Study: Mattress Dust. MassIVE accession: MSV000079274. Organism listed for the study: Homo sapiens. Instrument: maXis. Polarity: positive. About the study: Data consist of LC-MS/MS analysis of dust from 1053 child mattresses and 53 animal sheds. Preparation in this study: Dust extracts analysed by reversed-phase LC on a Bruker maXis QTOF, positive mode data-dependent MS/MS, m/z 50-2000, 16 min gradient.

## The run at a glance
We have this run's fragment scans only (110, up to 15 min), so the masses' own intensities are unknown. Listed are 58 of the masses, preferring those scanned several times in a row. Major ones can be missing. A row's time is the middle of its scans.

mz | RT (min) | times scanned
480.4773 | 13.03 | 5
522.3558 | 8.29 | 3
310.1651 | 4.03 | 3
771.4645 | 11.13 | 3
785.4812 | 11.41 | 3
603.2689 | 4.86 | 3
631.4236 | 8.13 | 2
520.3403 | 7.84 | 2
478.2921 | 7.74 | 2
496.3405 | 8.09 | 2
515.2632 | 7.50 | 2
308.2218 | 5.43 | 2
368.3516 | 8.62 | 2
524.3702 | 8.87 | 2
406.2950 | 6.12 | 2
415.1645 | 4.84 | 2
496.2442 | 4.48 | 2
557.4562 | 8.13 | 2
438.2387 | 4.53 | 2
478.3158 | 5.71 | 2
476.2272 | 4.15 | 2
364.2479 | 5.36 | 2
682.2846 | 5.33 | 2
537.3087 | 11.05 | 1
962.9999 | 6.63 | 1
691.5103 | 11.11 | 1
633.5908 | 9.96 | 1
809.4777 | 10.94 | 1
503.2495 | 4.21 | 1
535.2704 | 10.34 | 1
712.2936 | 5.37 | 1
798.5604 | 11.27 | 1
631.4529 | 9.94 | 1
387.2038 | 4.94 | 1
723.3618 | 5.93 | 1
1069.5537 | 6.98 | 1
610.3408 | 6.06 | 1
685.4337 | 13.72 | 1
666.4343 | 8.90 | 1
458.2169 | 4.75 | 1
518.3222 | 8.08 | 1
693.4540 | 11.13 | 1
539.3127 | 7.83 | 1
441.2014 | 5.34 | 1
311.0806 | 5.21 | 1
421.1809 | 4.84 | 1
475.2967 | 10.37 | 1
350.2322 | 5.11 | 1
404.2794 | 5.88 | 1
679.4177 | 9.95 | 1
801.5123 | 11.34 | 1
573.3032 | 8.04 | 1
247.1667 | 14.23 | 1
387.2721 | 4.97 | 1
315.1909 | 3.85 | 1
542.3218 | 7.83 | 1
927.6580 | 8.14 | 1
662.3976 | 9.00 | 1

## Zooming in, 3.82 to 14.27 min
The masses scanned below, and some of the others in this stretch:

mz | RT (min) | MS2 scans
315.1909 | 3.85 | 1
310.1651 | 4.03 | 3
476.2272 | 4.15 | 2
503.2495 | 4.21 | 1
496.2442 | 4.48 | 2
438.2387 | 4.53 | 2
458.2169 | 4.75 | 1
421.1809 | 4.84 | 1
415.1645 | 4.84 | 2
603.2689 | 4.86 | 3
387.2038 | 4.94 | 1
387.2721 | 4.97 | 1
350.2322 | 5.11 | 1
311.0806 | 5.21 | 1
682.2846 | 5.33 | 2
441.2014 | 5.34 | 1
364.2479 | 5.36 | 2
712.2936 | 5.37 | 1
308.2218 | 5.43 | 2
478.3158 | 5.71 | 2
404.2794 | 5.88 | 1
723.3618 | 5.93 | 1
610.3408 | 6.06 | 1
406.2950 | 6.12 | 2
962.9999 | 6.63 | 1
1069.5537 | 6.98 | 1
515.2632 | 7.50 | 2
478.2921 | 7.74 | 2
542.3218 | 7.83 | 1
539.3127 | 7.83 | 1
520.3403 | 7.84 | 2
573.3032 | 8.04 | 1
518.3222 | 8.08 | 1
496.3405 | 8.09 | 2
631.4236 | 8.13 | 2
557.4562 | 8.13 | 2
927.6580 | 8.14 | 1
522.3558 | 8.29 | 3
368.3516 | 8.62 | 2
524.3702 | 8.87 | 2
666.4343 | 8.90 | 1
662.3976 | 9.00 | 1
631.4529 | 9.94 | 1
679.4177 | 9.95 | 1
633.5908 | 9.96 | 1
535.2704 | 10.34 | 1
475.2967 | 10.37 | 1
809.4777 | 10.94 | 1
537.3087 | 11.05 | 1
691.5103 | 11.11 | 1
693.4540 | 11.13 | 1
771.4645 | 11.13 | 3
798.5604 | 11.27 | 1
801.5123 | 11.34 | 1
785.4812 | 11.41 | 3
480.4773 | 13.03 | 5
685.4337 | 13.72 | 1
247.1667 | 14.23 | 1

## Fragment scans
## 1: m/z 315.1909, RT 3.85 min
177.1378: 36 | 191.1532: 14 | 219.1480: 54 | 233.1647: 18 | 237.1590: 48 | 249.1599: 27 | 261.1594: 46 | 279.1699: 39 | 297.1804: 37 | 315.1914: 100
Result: Likely formula C15H26N2O5 ([M+H]+, ion C15H27N2O5+). Class: Diazines.
Peaks:
- 315.1914 C15H27N2O5+ precursor
- 297.1804 C15H25N2O4+
- 279.1699 C15H23N2O3+
- 261.1594 C15H21N2O2+
- 249.1599 C14H21N2O2+
- 237.1590 C13H21N2O2+
- 233.1647 C14H21N2O+
- 219.1480 C13H19N2O+
- 191.1532 C12H19N2+
- 177.1378 C11H17N2+

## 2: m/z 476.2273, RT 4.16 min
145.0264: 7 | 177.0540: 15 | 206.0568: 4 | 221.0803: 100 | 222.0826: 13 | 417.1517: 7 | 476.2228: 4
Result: Best ion formula, uncertain: C25H34NO8+.
Peaks:
- 476.2228 C25H34NO8+ precursor
- 417.1517 C22H25O8+
- 221.0803 C12H13O4+
- 177.0540 C10H9O3+
- 145.0264 C9H5O2+

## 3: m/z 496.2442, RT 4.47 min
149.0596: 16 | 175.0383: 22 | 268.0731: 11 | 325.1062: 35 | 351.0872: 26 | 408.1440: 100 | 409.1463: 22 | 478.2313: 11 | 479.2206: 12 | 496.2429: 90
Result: Likely formula C27H33N3O6 ([M+H]+, ion C27H34N3O6+).
Peaks:
- 496.2429 C27H34N3O6+ precursor
- 479.2206 C27H31N2O6+
- 478.2313 C27H32N3O5+
- 408.1440 C23H22NO6+
- 351.0872 C20H15O6+
- 325.1062 C19H17O5+
- 175.0383 C10H7O3+
- 149.0596 C9H9O2+
Structure candidates for C27H33N3O6 [M+H]+, most likely first:
- 7% COc1ccc2cc1Oc1cc(cc(OC)c1O)C=CC(=O)NCCCCNCCCNC(=O)C=C2
- 5% COc1cc2ccc1Oc1cc(cc(OC)c1O)C=CC(=O)NCCCCNCCCNC(=O)C=C2 (in silico)
- 4% COc1c2ccc(c1OC)Oc1cc(ccc1O)C=CC(=O)NCCCNCCCCNC(=O)C=C2
- 84% none of these

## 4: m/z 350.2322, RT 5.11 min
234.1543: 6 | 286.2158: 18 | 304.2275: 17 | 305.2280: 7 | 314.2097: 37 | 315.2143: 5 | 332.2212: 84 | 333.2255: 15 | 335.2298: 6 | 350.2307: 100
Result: Likely formula C20H31NO4 ([M+H]+, ion C20H32NO4+).
Peaks:
- 350.2307 C20H32NO4+ precursor
- 332.2212 C20H30NO3+
- 314.2097 C20H28NO2+
- 304.2275 C19H30NO2+
- 286.2158 C19H28NO+
Structure candidates for C20H31NO4 [M+H]+, most likely first:
- 10% CC12CC3(CCC4C(C)(C(=O)O)CCCC4(C)C3CC1O)CC(=O)N2
- 90% none of these

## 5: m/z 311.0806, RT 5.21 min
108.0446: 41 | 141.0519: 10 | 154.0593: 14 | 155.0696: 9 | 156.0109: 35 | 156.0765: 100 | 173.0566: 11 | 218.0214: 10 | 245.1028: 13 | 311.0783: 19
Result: Likely Sulfadimethoxine, COc1cc(NS(=O)(=O)c2ccc(N)cc2)nc(OC)n1 (C12H14N4O4S, [M+H]+). Class: Benzene and substituted derivatives.
Peaks:
- 311.0783 C12H15N4O4S+ precursor
- 245.1028 C12H13N4O2+
- 173.0566 C6H9N2O4+
- 156.0765 C6H10N3O2+ (*Nc1cc(OC)nc(OC)n1)
- 156.0109 C6H6NO2S+ (*S(=O)(=O)c1ccc(N)cc1)
- 155.0696 C8H11O3+
- 154.0593 C6H8N3O2+ (*Nc1cc(OC)nc(OC)n1)
- 108.0446 C6H6NO+
Structure candidates for C12H14N4O4S [M+H]+, most likely first:
- 78% Sulfadimethoxine, COc1cc(NS(=O)(=O)c2ccc(N)cc2)nc(OC)n1
- 9% sulphamoprine, COc1cc(OC)nc(NS(=O)(=O)c2ccc(N)cc2)n1
- 5% Sulfadoxine, COc1ncnc(NS(=O)(=O)c2ccc(N)cc2)c1OC
- 8% none of these

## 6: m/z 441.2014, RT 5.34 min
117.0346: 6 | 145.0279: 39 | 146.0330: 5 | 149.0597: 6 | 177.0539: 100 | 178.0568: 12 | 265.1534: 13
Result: C24H28N2O6, [M+H]+: Diferuloyl putrescine or an isomer (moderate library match). COc1cc(C=CC(=O)NCCCCNC(=O)C=Cc2ccc(O)c(OC)c2)ccc1O. (Benzenoids > Phenols).
Peaks:
- 265.1534 C14H21N2O3+
- 177.0539 C10H9O3+
- 149.0597 C9H9O2+
- 145.0279 C9H5O2+
- 117.0346 C8H5O+

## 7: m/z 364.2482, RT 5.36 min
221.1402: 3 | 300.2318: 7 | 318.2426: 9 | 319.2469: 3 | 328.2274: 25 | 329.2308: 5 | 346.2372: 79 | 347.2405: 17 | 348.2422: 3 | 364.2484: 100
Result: Likely formula C21H33NO4 ([M+H]+, ion C21H34NO4+).
Peaks:
- 364.2484 C21H34NO4+ precursor
- 346.2372 C21H32NO3+
- 328.2274 C21H30NO2+
- 318.2426 C20H32NO2+
- 300.2318 C20H30NO+
Structure candidates for C21H33NO4 [M+H]+, most likely first:
- 6% Cardiopetalidine, CCN1CC2(C)CCC(O)C34C5CC6CCC(O)(C5C6O)C(O)(CC23)C14
- 5% O=C(O)C1CCCC2CC3C(C=CC(O)C4CCCCC4)C(O)CC3N21
- 4% O=C(O)C1(C2CCCCC2)CCCC2CC3C(C=CCO)C(O)CC3N21
- 85% none of these

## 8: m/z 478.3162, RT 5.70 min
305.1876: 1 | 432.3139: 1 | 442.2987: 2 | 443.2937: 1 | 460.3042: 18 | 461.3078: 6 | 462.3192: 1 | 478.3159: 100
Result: Likely formula C27H43NO6 ([M+H]+, ion C27H44NO6+). Class: Steroids and steroid derivatives.
Peaks:
- 478.3159 C27H44NO6+ precursor
- 460.3042 C27H42NO5+
- 442.2987 C27H40NO4+
- 432.3139 C26H42NO4+
Structure candidates for C27H43NO6 [M+H]+, most likely first:
- 23% Pingbeimine C, CC1CCC2N(C1)CC1C(C(O)CC3(O)C1CC1C3C(O)C(=O)C3CC(O)CCC31C)C2(C)O
- 4% CC1CCC2N(C1)CC1CC3CC4C(C(O)C(=O)C5CC(O)CCC54C)C3(O)C(O)C1C2(C)O
- 73% none of these

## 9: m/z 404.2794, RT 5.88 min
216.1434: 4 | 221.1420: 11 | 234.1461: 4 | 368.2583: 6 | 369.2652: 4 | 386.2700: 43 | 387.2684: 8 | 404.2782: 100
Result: Likely formula C24H37NO4 ([M+H]+, ion C24H38NO4+).
Peaks:
- 404.2782 C24H38NO4+ precursor
- 386.2700 C24H36NO3+
- 368.2583 C24H34NO2+
- 234.1461 C14H20NO2+

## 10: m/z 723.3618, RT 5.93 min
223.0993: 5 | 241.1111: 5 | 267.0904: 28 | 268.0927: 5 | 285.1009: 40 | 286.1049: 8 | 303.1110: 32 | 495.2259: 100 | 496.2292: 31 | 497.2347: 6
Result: Unknown.

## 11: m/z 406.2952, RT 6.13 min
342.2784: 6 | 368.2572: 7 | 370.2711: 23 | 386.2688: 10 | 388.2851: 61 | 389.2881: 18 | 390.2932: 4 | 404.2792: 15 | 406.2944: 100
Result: Best ion formula, uncertain: C24H40NO4+.
Peaks:
- 406.2944 C24H40NO4+ precursor
- 388.2851 C24H38NO3+
- 370.2711 C24H36NO2+
- 342.2784 C23H36NO+

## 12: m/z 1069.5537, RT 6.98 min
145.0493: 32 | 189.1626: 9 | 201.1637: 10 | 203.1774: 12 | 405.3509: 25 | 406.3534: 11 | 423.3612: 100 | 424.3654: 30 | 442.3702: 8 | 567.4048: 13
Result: Likely Soyasaponin bg, CC1=C(O)C(=O)CC(OC2CC(C)(C)CC3C4=CCC5C6(C)CCC(OC7OC(C(=O)O)C(O)C(O)C7OC7OC(CO)C(O)C(O)C7OC7OC(C)C(O)C(O)C7O)C(C)(CO)C6CCC5(C)C4(C)CCC23C)O1 or a close isomer (C54H84O21, [M+H]+).
Peaks:
- 423.3612 C30H47O+
- 405.3509 C30H45+
- 203.1774 C15H23+
- 201.1637 C15H21+
- 189.1626 C14H21+
- 145.0493 C6H9O4+

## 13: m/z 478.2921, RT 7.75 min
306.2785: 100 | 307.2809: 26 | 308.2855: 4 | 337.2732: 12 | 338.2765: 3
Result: [M+H]+ of C23H44NO7P; a weak lead is GP-NAE 18:2, CCCCCC=CCC=CCCCCCCCC(=O)NCCOP(=O)(O)OCC(O)CO or something close to it. Class: Glycerophospholipids.
Peaks:
- 337.2732 C21H37O3+
- 306.2785 C20H36NO+

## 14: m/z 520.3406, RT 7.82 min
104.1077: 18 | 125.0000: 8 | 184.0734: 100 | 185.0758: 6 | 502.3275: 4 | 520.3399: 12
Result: Lipid: LPC 18:2 (C26H50NO7P, [M+H]+).
Peaks:
- 520.3399 C26H51NO7P+ precursor
- 125.0000 C2H6O4P+
- 104.1077 C5H14NO+

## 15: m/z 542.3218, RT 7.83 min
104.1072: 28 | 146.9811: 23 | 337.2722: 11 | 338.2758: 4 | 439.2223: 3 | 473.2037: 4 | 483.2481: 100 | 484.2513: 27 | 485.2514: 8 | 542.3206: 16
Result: Elutes with scan 14, and the two masses fit one molecule, C26H50NO7P, as [M+H]+ there and [M+Na]+ here. That would make the ion C26H50NNaO7P+.
Peaks:
- 542.3206 C26H50NNaO7P+ precursor
- 483.2481 C23H41NaO7P+
- 146.9811 C2H5NaO4P+
- 104.1072 C5H14NO+

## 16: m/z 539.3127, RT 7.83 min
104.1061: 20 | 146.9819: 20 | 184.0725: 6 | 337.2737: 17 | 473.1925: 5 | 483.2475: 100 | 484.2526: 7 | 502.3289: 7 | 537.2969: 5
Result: Neutral losses: C4H8 to 483.2475. Fragments with one fitting formula: 104.1061 C5H14NO+. Possible markers: 104.1061 (choline).

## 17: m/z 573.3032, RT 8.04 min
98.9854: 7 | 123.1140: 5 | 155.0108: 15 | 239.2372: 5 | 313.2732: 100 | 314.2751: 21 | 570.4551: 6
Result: Probably LPI 16:0, C25H49O12P, as [M+H]+.
Peaks:
- 313.2732 C19H37O3+
- 239.2372 C16H31O+
- 98.9854 H4O4P+

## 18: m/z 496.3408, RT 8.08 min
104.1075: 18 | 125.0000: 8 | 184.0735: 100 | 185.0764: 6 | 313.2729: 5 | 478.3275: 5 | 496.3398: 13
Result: lysophosphatidylcholine; LPC 16:0; C24H50NO7P; [M+H]+. Branching and the place of the chain on the backbone are not determined.
Peaks:
- 496.3398 C24H51NO7P+ precursor
- 478.3275 C24H49NO6P+
- 313.2729 C19H37O3+
- 125.0000 C2H6O4P+
- 104.1075 C5H14NO+

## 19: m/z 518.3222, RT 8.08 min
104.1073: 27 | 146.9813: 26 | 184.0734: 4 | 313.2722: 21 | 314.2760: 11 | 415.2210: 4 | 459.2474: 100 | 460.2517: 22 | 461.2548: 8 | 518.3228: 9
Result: Elutes with scan 18, and together they fit one molecule, C24H50NO7P, as [M+H]+ there and [M+Na]+ here. [M+Na]+ of LPC 16:0, C24H50NO7P.
Peaks:
- 518.3228 C24H50NNaO7P+ precursor
- 459.2474 C21H41NaO7P+
- 415.2210 C19H37NaO6P+
- 313.2722 C19H37O3+
- 146.9813 C2H5NaO4P+
- 104.1073 C5H14NO+

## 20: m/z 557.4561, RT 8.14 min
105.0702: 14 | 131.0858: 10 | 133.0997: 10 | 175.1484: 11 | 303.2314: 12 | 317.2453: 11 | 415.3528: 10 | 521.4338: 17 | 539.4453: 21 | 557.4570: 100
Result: Best ion formula, uncertain: C36H61O4+.
Peaks:
- 557.4570 C36H61O4+ precursor
- 539.4453 C36H59O3+
- 521.4338 C36H57O2+
- 415.3528 C28H47O2+
- 317.2453 C21H33O2+
- 303.2314 C20H31O2+
- 175.1484 C13H19+
- 133.0997 C10H13+
- 131.0858 C10H11+
- 105.0702 C8H9+

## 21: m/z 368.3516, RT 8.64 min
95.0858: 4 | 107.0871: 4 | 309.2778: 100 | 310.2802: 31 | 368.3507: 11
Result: Likely formula C23H46NO2 ([M]+, ion C23H46NO2+).
Peaks:
- 368.3507 C23H46NO2+ precursor
- 309.2778 C20H37O2+

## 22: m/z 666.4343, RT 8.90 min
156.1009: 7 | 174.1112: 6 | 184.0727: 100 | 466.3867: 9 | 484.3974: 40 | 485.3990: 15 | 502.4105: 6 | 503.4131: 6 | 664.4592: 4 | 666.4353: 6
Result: Tentatively the lipid PC 25:1;O2 (C33H64NO10P, [M+H]+). This scan alone may not settle the call.
Peaks:
- 666.4353 C33H65NO10P+ precursor
- 503.4131 C32H55O4+
- 502.4105 C28H56NO6+
- 484.3974 C28H54NO5+
- 466.3867 C28H52NO4+
- 184.0727 C5H15NO4P+
- 174.1112 C8H16NO3+
- 156.1009 C8H14NO2+

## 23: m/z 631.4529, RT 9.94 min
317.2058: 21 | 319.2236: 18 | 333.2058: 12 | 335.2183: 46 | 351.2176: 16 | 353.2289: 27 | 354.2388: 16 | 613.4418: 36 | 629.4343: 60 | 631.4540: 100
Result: Candidate ion formulas, none certain: C36H64NaO7+ 0.73. If right, neutral C36H64O7, [M+Na]+. Under C36H64NaO7+: fragment formulas: 613.4418 C36H62NaO6+, 317.2058 C18H30NaO3+. Neutral losses: H2O to 613.4418.

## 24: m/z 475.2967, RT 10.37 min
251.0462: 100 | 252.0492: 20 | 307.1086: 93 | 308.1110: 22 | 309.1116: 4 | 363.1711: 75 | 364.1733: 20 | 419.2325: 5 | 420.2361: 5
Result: Likely formula C28H43O4P ([M+H]+, ion C28H44O4P+). Class: Organic phosphoric acids and derivatives.
Peaks:
- 419.2325 C24H36O4P+
- 363.1711 C20H28O4P+
- 307.1086 C16H20O4P+

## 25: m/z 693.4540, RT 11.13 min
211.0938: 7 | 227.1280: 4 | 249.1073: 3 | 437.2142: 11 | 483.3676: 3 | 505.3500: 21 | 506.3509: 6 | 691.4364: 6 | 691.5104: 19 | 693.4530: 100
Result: Best ion formula, uncertain: C37H66NaO10+.
Peaks:
- 693.4530 C37H66NaO10+ precursor
- 437.2142 C21H34NaO8+
- 249.1073 C12H18NaO4+
- 227.1280 C12H19O4+

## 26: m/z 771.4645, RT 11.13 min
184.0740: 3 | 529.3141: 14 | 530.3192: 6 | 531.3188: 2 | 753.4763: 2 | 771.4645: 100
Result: Likely CCC(C(=O)O)C1CCC(C)C(C(C)C(O)C(C)C(=O)C(CC)C2OC3(C=CC(=O)C4(CCC(C)(C5CCC(O)(CC)C(C)O5)O4)O3)C(C)CC2C)O1 (C42H68O11, [M+Na]+).
Structure candidates for C42H68O11 [M+Na]+, most likely first:
- 76% CCC(C(=O)O)C1CCC(C)C(C(C)C(O)C(C)C(=O)C(CC)C2OC3(C=CC(=O)C4(CCC(C)(C5CCC(O)(CC)C(C)O5)O4)O3)C(C)CC2C)O1
- 24% none of these

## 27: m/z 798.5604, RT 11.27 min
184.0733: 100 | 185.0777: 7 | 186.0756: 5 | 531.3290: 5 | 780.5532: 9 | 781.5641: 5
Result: Likely formula C44H80NO9P ([M+H]+, ion C44H81NO9P+). Class: Glycerophospholipids.
Peaks:
- 780.5532 C44H79NO8P+

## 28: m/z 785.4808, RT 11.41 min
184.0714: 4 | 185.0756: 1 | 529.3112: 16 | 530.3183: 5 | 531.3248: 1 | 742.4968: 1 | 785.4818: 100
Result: Likely CCC(C(=O)O)C1OC(C(C)C(O)C(C)C(=O)C(CC)C2OC3(C=CC(=O)C4(CCC(C)(C5CCC(O)(CC)C(C)O5)O4)O3)C(C)CC2C)C(C)CC1C (C43H70O11, [M+Na]+).
Structure candidates for C43H70O11 [M+Na]+, most likely first:
- 83% CCC(C(=O)O)C1OC(C(C)C(O)C(C)C(=O)C(CC)C2OC3(C=CC(=O)C4(CCC(C)(C5CCC(O)(CC)C(C)O5)O4)O3)C(C)CC2C)C(C)CC1C
- 17% none of these

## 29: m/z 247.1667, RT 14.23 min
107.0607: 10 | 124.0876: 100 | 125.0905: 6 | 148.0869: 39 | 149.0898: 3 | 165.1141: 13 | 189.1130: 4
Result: Best ion formula, uncertain: C12H19N6+.
Peaks:
- 165.1141 C8H13N4+
- 148.0869 C8H10N3+
- 124.0876 C6H10N3+
- 107.0607 C6H7N2+

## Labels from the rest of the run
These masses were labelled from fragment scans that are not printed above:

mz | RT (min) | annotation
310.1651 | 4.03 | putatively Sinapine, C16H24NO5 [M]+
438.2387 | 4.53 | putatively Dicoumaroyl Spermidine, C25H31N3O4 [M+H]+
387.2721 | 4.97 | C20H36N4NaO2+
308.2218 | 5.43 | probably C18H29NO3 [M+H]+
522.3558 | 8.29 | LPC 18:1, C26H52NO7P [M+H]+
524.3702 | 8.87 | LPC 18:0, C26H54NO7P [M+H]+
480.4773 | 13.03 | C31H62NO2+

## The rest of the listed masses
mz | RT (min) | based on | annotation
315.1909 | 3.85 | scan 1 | probably C15H26N2O5 [M+H]+
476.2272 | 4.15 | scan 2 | tentatively C25H34NO8+
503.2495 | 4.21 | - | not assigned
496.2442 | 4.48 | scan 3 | probably C27H33N3O6 [M+H]+
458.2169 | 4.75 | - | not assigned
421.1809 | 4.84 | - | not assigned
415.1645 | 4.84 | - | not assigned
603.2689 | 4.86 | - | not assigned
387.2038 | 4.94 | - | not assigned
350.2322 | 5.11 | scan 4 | probably C20H31NO4 [M+H]+
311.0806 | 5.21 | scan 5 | likely Sulfadimethoxine, C12H14N4O4S [M+H]+, often an added standard
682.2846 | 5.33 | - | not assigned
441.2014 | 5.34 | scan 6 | tentatively Diferuloyl putrescine or an isomer, C24H28N2O6 [M+H]+
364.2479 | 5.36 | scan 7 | probably C21H33NO4 [M+H]+
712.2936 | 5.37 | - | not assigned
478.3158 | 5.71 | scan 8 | probably C27H43NO6 [M+H]+
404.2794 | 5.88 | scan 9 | probably C24H37NO4 [M+H]+
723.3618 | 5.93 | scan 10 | not assigned
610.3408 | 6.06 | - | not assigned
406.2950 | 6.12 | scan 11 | tentatively C24H40NO4+
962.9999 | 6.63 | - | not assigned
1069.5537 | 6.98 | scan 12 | likely Soyasaponin bg or an isomer, C54H84O21 [M+H]+
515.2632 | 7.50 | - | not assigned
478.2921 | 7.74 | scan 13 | tentatively GP-NAE 18:2 or an isomer, C23H44NO7P [M+H]+
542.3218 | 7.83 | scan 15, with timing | probably [M+Na]+ of the molecule that gives 520.3403 (LPC 18:2)
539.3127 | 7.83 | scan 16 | not assigned
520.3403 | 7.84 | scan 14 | LPC 18:2, C26H50NO7P [M+H]+
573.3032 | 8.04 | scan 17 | likely LPI 16:0, C25H49O12P [M+H]+
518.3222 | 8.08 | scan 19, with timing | probably [M+Na]+ of the molecule that gives 496.3405 (LPC 16:0)
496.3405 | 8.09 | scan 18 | LPC 16:0, C24H50NO7P [M+H]+
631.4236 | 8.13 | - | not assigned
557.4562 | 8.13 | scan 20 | tentatively C36H61O4+
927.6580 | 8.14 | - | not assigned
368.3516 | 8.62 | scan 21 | probably C23H46NO2 [M]+
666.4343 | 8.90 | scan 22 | tentatively PC 25:1;O2, C33H64NO10P [M+H]+
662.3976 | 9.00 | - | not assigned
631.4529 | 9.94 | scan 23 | not assigned
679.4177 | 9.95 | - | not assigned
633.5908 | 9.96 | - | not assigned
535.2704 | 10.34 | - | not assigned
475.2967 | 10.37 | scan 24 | probably C28H43O4P [M+H]+
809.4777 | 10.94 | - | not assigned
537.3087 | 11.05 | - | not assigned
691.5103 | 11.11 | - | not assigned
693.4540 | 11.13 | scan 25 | tentatively C37H66NaO10+
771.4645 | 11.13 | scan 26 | likely CCC(C(=O)O)C1CCC(C)C(C(C)C(O)C(C)C(=O)C(CC)C2OC3(C=CC(=O)C4(CCC(C)(C5CCC(O)(CC)C(C)O5)O4)O3)C(C)CC2C)O1, C42H68O11 [M+Na]+
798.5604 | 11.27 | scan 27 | probably C44H80NO9P [M+H]+
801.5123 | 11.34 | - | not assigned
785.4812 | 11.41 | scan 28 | likely CCC(C(=O)O)C1OC(C(C)C(O)C(C)C(=O)C(CC)C2OC3(C=CC(=O)C4(CCC(C)(C5CCC(O)(CC)C(C)O5)O4)O3)C(C)CC2C)C(C)CC1C, C43H70O11 [M+Na]+
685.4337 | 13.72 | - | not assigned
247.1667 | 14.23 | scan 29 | tentatively C12H19N6+

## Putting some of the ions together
- At 7.84 min, 2 masses probably come from one molecule, LPC 18:2 (C26H50NO7P): 520.3403 [M+H]+ and 542.3218 [M+Na]+.
- At 8.09 min, 2 masses probably come from one molecule, LPC 16:0 (C24H50NO7P): 496.3405 [M+H]+ and 518.3222 [M+Na]+.